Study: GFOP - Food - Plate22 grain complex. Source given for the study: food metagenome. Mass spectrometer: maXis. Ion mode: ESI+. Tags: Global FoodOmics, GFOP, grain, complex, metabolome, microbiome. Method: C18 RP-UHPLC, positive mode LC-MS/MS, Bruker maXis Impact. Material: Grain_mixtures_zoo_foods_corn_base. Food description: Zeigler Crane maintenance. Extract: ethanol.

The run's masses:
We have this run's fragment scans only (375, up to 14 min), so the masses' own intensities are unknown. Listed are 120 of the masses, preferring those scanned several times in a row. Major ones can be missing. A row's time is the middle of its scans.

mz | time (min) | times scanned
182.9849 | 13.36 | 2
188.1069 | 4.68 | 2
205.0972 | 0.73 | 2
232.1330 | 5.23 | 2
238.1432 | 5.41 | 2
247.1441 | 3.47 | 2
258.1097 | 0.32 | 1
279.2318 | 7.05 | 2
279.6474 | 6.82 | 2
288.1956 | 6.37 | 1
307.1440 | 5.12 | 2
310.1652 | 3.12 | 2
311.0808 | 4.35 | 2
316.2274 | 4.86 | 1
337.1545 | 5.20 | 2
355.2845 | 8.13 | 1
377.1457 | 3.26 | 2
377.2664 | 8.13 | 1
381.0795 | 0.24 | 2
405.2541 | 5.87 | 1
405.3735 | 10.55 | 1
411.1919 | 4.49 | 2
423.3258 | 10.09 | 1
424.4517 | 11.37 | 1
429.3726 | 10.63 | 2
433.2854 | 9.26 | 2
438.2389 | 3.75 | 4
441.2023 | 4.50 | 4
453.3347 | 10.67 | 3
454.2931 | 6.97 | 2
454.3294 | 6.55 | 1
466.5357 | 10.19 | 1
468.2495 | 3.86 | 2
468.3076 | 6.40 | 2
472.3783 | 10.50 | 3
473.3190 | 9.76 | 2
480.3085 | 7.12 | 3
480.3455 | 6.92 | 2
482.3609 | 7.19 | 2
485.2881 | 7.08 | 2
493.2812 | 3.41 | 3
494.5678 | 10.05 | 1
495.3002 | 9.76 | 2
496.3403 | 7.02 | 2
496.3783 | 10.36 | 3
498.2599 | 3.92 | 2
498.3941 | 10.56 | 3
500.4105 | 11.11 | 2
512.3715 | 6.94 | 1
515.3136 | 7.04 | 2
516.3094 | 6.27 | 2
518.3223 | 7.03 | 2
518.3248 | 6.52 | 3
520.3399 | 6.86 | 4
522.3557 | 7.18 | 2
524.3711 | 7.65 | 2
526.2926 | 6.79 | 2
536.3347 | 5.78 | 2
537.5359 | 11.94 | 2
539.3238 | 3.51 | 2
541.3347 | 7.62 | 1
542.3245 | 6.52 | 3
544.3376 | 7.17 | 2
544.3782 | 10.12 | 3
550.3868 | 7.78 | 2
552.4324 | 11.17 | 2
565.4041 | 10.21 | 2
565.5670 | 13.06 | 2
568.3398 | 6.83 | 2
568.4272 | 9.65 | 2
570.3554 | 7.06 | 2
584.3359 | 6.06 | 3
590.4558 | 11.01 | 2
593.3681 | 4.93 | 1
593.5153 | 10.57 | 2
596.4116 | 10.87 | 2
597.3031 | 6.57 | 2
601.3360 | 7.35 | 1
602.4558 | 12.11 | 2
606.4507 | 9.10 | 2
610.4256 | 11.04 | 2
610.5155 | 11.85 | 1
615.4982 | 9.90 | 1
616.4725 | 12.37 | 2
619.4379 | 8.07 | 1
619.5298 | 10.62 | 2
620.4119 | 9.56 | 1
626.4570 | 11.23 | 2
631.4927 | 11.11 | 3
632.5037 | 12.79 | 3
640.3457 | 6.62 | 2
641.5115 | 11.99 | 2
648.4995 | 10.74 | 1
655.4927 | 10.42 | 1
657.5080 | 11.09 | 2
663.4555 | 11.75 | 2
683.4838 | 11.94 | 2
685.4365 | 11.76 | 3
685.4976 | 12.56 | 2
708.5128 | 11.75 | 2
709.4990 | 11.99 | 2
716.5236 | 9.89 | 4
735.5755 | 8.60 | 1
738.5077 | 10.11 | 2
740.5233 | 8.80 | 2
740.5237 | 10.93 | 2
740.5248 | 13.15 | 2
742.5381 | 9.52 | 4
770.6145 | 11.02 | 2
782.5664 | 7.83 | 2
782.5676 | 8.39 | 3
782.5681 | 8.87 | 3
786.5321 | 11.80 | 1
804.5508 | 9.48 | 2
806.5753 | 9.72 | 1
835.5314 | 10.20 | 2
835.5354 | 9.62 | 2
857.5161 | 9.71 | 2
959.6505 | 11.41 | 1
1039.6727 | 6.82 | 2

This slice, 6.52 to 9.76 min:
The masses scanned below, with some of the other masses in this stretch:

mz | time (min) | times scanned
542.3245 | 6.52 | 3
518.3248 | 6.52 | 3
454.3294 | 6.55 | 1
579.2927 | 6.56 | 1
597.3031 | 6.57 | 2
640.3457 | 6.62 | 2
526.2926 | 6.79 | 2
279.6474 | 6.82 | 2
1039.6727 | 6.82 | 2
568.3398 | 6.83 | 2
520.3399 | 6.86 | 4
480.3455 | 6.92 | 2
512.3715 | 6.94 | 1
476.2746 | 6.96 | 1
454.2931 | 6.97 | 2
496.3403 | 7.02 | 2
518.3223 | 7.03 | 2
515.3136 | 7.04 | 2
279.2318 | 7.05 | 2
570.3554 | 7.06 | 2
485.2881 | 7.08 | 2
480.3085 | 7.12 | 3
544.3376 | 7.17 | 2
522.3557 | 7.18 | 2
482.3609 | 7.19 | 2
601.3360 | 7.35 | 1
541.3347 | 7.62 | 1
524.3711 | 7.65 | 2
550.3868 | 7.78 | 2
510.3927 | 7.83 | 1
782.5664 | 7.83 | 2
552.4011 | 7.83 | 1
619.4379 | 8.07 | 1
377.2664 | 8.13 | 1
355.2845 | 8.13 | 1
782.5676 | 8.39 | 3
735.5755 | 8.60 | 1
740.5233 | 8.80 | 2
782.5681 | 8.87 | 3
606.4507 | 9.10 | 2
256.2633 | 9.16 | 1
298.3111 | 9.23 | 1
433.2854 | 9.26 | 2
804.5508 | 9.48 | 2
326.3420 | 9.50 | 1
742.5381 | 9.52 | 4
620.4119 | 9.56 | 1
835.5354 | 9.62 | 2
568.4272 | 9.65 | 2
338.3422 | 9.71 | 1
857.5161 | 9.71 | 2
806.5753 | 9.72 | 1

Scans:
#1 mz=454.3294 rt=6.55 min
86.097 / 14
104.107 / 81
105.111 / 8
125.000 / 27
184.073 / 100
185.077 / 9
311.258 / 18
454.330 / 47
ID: Probably LPC O-14:0, C22H48NO6P, as [M+H]+.
Peak assignments: 454.330 C22H49NO6P+ precursor | 311.258 C19H35O3+ | 184.073 C5H15NO4P+ | 125.000 C2H6O4P+ | 104.107 C5H14NO+ | 86.097 C5H12N+

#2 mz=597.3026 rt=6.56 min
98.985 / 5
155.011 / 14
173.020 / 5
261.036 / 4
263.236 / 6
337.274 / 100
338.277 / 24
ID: Tentatively the lipid LPI 18:2 (C27H49O12P, [M+H]+).
Peak assignments: 337.274 C21H37O3+ | 263.236 C18H31O+ | 173.020 C3H10O6P+ | 155.011 C3H8O5P+ | 98.985 H4O4P+

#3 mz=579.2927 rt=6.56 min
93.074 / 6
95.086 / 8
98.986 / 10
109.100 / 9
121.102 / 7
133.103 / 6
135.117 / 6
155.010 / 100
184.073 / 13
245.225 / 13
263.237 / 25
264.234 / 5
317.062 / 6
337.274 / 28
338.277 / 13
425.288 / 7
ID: Appears at about the same time as scan 2, and together they fit one molecule, C27H49O12P, as [M+H]+ there and [M+H-H2O]+ here. So this ion is probably C27H48O11P+.
Peak assignments: 337.274 C21H37O3+ | 317.062 C9H18O10P+ | 263.237 C18H31O+ | 155.010 C3H8O5P+ | 135.117 C10H15+ | 95.086 C7H11+

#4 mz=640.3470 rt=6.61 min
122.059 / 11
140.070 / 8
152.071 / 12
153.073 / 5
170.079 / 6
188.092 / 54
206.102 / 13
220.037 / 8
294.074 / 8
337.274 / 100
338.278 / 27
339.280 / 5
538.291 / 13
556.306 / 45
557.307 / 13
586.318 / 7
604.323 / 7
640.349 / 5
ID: C29H55NO12P+; most likely C29H54NO12P as [M+H]+. No structure assigned.
Candidates for C29H54NO12P [M+H]+, with the chance of each: CCCCCC=CCC=CCCCCCCCC(=O)OCC(O)COP(=O)(O)OCCNCC1(O)OCC(O)C(O)C1O (0.44) | CCCCCC=CCC=CCCCCCCCC(=O)OC(CO)COP(=O)(O)OCCNCC1(O)OCC(O)C(O)C1O (0.27) | Hexosyl LPE 18:2, CCCCCC=CCC=CCCCCCCCC(=O)OC(CO)COP(=O)(O)OCCNC1OC(CO)C(O)C(O)C1O (0.06) | none of these (0.23)
Peak assignments: 640.349 C29H55NO12P+ precursor | 604.323 C29H51NO10P+ | 556.306 C28H47NO8P+ | 538.291 C28H45NO7P+ | 337.274 C21H37O3+ | 294.074 C10H17NO7P+ | 220.037 C7H11NO5P+ | 206.102 C8H16NO5+ | 188.092 C8H14NO4+ | 152.071 C8H10NO2+ | 140.070 C7H10NO2+ | 122.059 C7H8NO+

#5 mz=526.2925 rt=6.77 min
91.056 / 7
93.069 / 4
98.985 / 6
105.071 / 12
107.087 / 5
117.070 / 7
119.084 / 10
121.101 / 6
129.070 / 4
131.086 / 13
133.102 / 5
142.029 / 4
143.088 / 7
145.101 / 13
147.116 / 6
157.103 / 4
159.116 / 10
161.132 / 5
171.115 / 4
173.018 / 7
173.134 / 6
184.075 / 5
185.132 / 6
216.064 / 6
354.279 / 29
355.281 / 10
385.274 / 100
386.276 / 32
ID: Composition C27H45NO7P+; not identified further. Class: Glycerophospholipids.
Peak assignments: 385.274 C25H37O3+ | 354.279 C24H36NO+ | 216.064 C5H15NO6P+ | 185.132 C14H17+ | 161.132 C12H17+ | 159.116 C12H15+ | 147.116 C11H15+ | 145.101 C11H13+ | 133.102 C10H13+ | 131.086 C10H11+ | 129.070 C10H9+ | 121.101 C9H13+ | 117.070 C9H9+ | 93.069 C7H9+

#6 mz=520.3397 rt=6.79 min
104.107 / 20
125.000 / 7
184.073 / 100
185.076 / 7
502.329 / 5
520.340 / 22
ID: [M+H]+ of LPC 18:2, C26H50NO7P (rule-based lipid annotation).
Peak assignments: 520.340 C26H51NO7P+ precursor | 502.329 C26H49NO6P+ | 184.073 C5H15NO4P+ | 125.000 C2H6O4P+ | 104.107 C5H14NO+

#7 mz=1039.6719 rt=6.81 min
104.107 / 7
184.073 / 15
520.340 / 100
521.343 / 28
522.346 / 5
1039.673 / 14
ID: Comes out with scan 6, and the two masses fit one molecule, C26H50NO7P, as [M+H]+ there and [2M+H]+ here. So this ion is probably C52H101N2O14P2+.

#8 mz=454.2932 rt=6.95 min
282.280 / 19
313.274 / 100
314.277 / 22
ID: [M+H]+ of LPE 16:0, C21H44NO7P (rule-based lipid annotation).
Peak assignments: 313.274 C19H37O3+ | 282.280 C18H36NO+

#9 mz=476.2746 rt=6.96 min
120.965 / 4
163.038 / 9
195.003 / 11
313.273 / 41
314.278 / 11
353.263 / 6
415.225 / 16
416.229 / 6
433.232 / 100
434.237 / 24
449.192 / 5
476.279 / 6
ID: Elutes with scan 8, and the two masses fit one molecule, C21H44NO7P, as [M+H]+ there and [M+Na]+ here. Tentatively the lipid LPE 16:0 (C21H44NO7P, [M+Na]+).
Peak assignments: 476.279 C21H44NNaO7P+ precursor | 433.232 C19H39NaO7P+ | 313.273 C19H37O3+ | 195.003 C3H9NaO6P+ | 163.038 C9H7O3+

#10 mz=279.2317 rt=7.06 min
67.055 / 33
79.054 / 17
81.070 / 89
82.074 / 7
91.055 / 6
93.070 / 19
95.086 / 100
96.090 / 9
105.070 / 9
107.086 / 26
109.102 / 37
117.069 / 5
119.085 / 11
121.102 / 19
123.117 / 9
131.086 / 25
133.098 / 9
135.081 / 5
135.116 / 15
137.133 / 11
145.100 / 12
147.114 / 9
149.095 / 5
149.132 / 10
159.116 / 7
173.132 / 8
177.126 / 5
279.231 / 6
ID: Probably FA 18:3, C18H30O2, as [M+H]+.
Peak assignments: 279.231 C18H31O2+ precursor | 149.132 C11H17+ | 149.095 C10H13O+ | 145.100 C11H13+ | 137.133 C10H17+ | 135.116 C10H15+ | 135.081 C9H11O+ | 131.086 C10H11+ | 123.117 C9H15+ | 121.102 C9H13+ | 119.085 C9H11+ | 109.102 C8H13+ | 107.086 C8H11+ | 105.070 C8H9+ | 95.086 C7H11+ | 93.070 C7H9+ | 91.055 C7H7+ | 81.070 C6H9+ | 79.054 C6H7+

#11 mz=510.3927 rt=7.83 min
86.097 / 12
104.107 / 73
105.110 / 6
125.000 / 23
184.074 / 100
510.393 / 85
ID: Probably LPC O-18:0, C26H56NO6P, as [M+H]+.
Peak assignments: 510.393 C26H57NO6P+ precursor | 184.074 C5H15NO4P+ | 125.000 C2H6O4P+ | 104.107 C5H14NO+ | 86.097 C5H12N+

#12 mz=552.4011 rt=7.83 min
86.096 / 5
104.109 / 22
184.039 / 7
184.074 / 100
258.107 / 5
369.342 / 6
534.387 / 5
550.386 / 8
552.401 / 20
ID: C28H59NO7P+; most likely C28H58NO7P as [M+H]+. No structure assigned. Class: Glycerophospholipids.
Peak assignments: 552.401 C28H59NO7P+ precursor | 184.074 C5H15NO4P+ | 86.096 C5H12N+

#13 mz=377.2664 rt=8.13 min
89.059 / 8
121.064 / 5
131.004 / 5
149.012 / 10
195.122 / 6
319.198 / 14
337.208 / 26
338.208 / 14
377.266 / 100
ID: Composition C21H38NaO4+; not identified further. Another ion of the same compound would help confirm this.

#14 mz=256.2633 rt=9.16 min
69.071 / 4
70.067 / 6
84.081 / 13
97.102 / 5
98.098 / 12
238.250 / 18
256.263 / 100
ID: Composition C16H34NO+; not identified further. A better scan would help confirm this.

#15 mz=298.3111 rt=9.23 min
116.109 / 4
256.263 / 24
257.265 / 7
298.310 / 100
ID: C19H40NO+; most likely C19H39NO as [M+H]+. No structure assigned.
Candidates for C19H39NO [M+H]+, with the chance of each: Hexadecanoic acid propylamide, CCCCCCCCCCCCCCCC(=O)NCCC (0.15) | Palmitoylisopropylamide, CCCCCCCCCCCCCCCC(=O)NC(C)C (0.09) | none of these (0.76)
Peak assignments: 298.310 C19H40NO+ precursor | 256.263 C16H34NO+

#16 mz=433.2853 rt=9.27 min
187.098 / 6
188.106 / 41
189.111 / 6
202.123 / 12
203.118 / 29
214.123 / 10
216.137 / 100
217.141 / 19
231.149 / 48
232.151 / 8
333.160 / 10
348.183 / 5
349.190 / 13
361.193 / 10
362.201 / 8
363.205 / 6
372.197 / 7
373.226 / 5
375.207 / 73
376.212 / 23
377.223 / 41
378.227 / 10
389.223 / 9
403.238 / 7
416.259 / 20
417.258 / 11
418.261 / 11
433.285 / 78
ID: Composition C28H37N2O2+; not identified further. Class: Quinolines and derivatives.
Peak assignments: 433.285 C28H37N2O2+ precursor | 418.261 C27H34N2O2+• | 416.259 C28H34NO2+ | 403.238 C26H31N2O2+ | 389.223 C25H29N2O2+ | 377.223 C24H29N2O2+ | 375.207 C24H27N2O2+ | 373.226 C25H29N2O+ | 349.190 C22H25N2O2+ | 333.160 C21H21N2O2+ | 231.149 C14H19N2O+ | 214.123 C14H16NO+ | 203.118 C12H15N2O+ | 202.123 C13H16NO+

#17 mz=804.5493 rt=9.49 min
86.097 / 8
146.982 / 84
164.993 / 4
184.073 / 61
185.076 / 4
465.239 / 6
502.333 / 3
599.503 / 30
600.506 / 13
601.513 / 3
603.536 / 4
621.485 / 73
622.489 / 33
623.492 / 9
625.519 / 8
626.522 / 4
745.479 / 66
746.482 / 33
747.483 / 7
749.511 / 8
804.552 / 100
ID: Tentatively the lipid PC 36:4 (C44H80NO8P, [M+Na]+).
Peak assignments: 804.552 C44H80NNaO8P+ precursor | 745.479 C41H71NaO8P+ | 603.536 C39H71O4+ | 164.993 C2H7NaO5P+ | 146.982 C2H5NaO4P+ | 86.097 C5H12N+

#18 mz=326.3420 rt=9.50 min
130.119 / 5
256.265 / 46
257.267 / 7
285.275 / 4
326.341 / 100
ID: Composition C21H44NO+; not identified further.

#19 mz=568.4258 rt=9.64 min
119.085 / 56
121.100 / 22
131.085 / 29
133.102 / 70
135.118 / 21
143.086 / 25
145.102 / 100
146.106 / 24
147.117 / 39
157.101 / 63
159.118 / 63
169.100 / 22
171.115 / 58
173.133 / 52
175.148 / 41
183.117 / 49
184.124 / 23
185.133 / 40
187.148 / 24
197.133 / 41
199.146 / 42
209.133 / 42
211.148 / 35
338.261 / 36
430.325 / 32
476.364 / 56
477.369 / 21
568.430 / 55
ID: By mass alone: 157.101 C12H13+, 147.117 C11H15+, 143.086 C11H11+, 131.085 C10H11+. No formula scored well. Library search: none.

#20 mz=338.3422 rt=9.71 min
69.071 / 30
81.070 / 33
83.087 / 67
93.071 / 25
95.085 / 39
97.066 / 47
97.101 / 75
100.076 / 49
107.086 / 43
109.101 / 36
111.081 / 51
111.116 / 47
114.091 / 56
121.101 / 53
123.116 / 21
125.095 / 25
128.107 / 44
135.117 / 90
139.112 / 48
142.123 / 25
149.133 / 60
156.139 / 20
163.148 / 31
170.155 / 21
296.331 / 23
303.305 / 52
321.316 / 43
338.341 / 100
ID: C22H44NO+; most likely C22H43NO as [M+H]+. No structure assigned.
Peak assignments: 338.341 C22H44NO+ precursor | 321.316 C22H41O+ | 303.305 C22H39+ | 296.331 C20H42N+ | 163.148 C12H19+ | 156.139 C9H18NO+ | 149.133 C11H17+ | 142.123 C8H16NO+ | 139.112 C9H15O+ | 135.117 C10H15+ | 128.107 C7H14NO+ | 125.095 C8H13O+ | 123.116 C9H15+ | 121.101 C9H13+ | 114.091 C6H12NO+ | 111.116 C8H15+ | 111.081 C7H11O+ | 109.101 C8H13+ | 107.086 C8H11+ | 100.076 C5H10NO+ | 97.101 C7H13+ | 95.085 C7H11+ | 93.071 C7H9+ | 83.087 C6H11+ | 81.070 C6H9+

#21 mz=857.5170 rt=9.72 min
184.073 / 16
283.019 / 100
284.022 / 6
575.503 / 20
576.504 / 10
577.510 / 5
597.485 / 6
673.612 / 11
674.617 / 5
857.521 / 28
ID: Probably PI 34:2, C43H79O13P, as [M+Na]+.
Peak assignments: 857.521 C43H79NaO13P+ precursor | 283.019 C6H13NaO9P+

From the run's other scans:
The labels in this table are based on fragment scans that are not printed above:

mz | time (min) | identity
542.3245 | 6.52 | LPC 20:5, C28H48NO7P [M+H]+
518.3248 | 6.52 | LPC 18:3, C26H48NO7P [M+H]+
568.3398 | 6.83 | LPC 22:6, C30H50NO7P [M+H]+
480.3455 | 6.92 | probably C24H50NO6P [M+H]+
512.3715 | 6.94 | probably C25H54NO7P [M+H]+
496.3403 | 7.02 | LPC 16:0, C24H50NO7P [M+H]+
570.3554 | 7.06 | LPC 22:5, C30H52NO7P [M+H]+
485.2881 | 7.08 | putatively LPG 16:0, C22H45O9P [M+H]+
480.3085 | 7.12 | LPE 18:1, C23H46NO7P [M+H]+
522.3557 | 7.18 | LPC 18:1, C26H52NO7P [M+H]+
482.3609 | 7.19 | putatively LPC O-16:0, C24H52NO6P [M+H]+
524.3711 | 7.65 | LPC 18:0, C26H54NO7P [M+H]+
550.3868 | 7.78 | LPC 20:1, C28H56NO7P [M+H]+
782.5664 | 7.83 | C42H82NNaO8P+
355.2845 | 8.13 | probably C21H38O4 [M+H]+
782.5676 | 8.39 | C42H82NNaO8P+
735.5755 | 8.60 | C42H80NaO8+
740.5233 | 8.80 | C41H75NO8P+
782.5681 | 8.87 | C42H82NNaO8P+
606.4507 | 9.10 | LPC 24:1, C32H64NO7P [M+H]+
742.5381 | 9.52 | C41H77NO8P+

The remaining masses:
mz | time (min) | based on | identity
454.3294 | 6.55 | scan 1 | likely LPC O-14:0, C22H48NO6P [M+H]+
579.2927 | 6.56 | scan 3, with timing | probably [M+H-H2O]+ of the molecule that gives 597.3031 (tentatively LPI 18:2)
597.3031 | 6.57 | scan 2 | tentatively LPI 18:2, C27H49O12P [M+H]+
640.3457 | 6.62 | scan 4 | probably C29H54NO12P [M+H]+
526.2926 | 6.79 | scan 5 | C27H45NO7P+
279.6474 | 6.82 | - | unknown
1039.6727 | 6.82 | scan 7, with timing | probably [2M+H]+ of the molecule that gives 520.3399 (LPC 18:2)
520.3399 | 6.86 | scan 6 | LPC 18:2, C26H50NO7P [M+H]+
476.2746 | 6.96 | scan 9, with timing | probably [M+Na]+ of the molecule that gives 454.2931 (LPE 16:0)
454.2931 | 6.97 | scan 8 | LPE 16:0, C21H44NO7P [M+H]+
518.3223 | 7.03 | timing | probably [M+Na]+ of the molecule that gives 496.3403 (LPC 16:0)
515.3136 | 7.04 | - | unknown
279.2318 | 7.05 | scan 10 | likely FA 18:3, C18H30O2 [M+H]+
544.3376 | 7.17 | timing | probably [M+Na]+ of the molecule that gives 522.3557 (LPC 18:1)
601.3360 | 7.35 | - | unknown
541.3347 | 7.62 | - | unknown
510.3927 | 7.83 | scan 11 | likely LPC O-18:0, C26H56NO6P [M+H]+
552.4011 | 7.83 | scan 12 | probably C28H58NO7P [M+H]+
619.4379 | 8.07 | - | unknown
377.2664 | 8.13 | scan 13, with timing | probably [M+Na]+ of the molecule that gives 355.2845 (C21H38O4)
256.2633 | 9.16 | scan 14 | probably C16H34NO+
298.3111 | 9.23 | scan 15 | probably C19H39NO [M+H]+
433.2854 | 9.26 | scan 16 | C28H37N2O2+
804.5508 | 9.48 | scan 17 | tentatively PC 36:4, C44H80NO8P [M+Na]+
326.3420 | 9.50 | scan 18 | probably C21H44NO+
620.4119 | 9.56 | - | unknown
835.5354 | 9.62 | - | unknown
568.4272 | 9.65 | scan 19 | unknown
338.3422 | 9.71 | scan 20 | probably C22H43NO [M+H]+
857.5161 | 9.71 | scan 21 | likely PI 34:2, C43H79O13P [M+Na]+
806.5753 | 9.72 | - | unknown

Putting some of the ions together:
- At 6.57 min, 2 masses probably come from one molecule, tentatively LPI 18:2 (C27H49O12P): 597.3031 [M+H]+ and 579.2927 [M+H-H2O]+.
- At 6.86 min, 2 masses probably come from one molecule, LPC 18:2 (C26H50NO7P): 520.3399 [M+H]+ and 1039.6727 [2M+H]+.
- At 6.97 min, 2 masses probably come from one molecule, LPE 16:0 (C21H44NO7P): 454.2931 [M+H]+ and 476.2746 [M+Na]+.
- At 7.02 min, 2 masses probably come from one molecule, LPC 16:0 (C24H50NO7P): 496.3403 [M+H]+ and 518.3223 [M+Na]+.
- At 7.18 min, 2 masses probably come from one molecule, LPC 18:1 (C26H52NO7P): 522.3557 [M+H]+ and 544.3376 [M+Na]+.
- At 8.13 min, 2 masses probably come from one molecule, C21H38O4: 355.2845 [M+H]+ and 377.2664 [M+Na]+.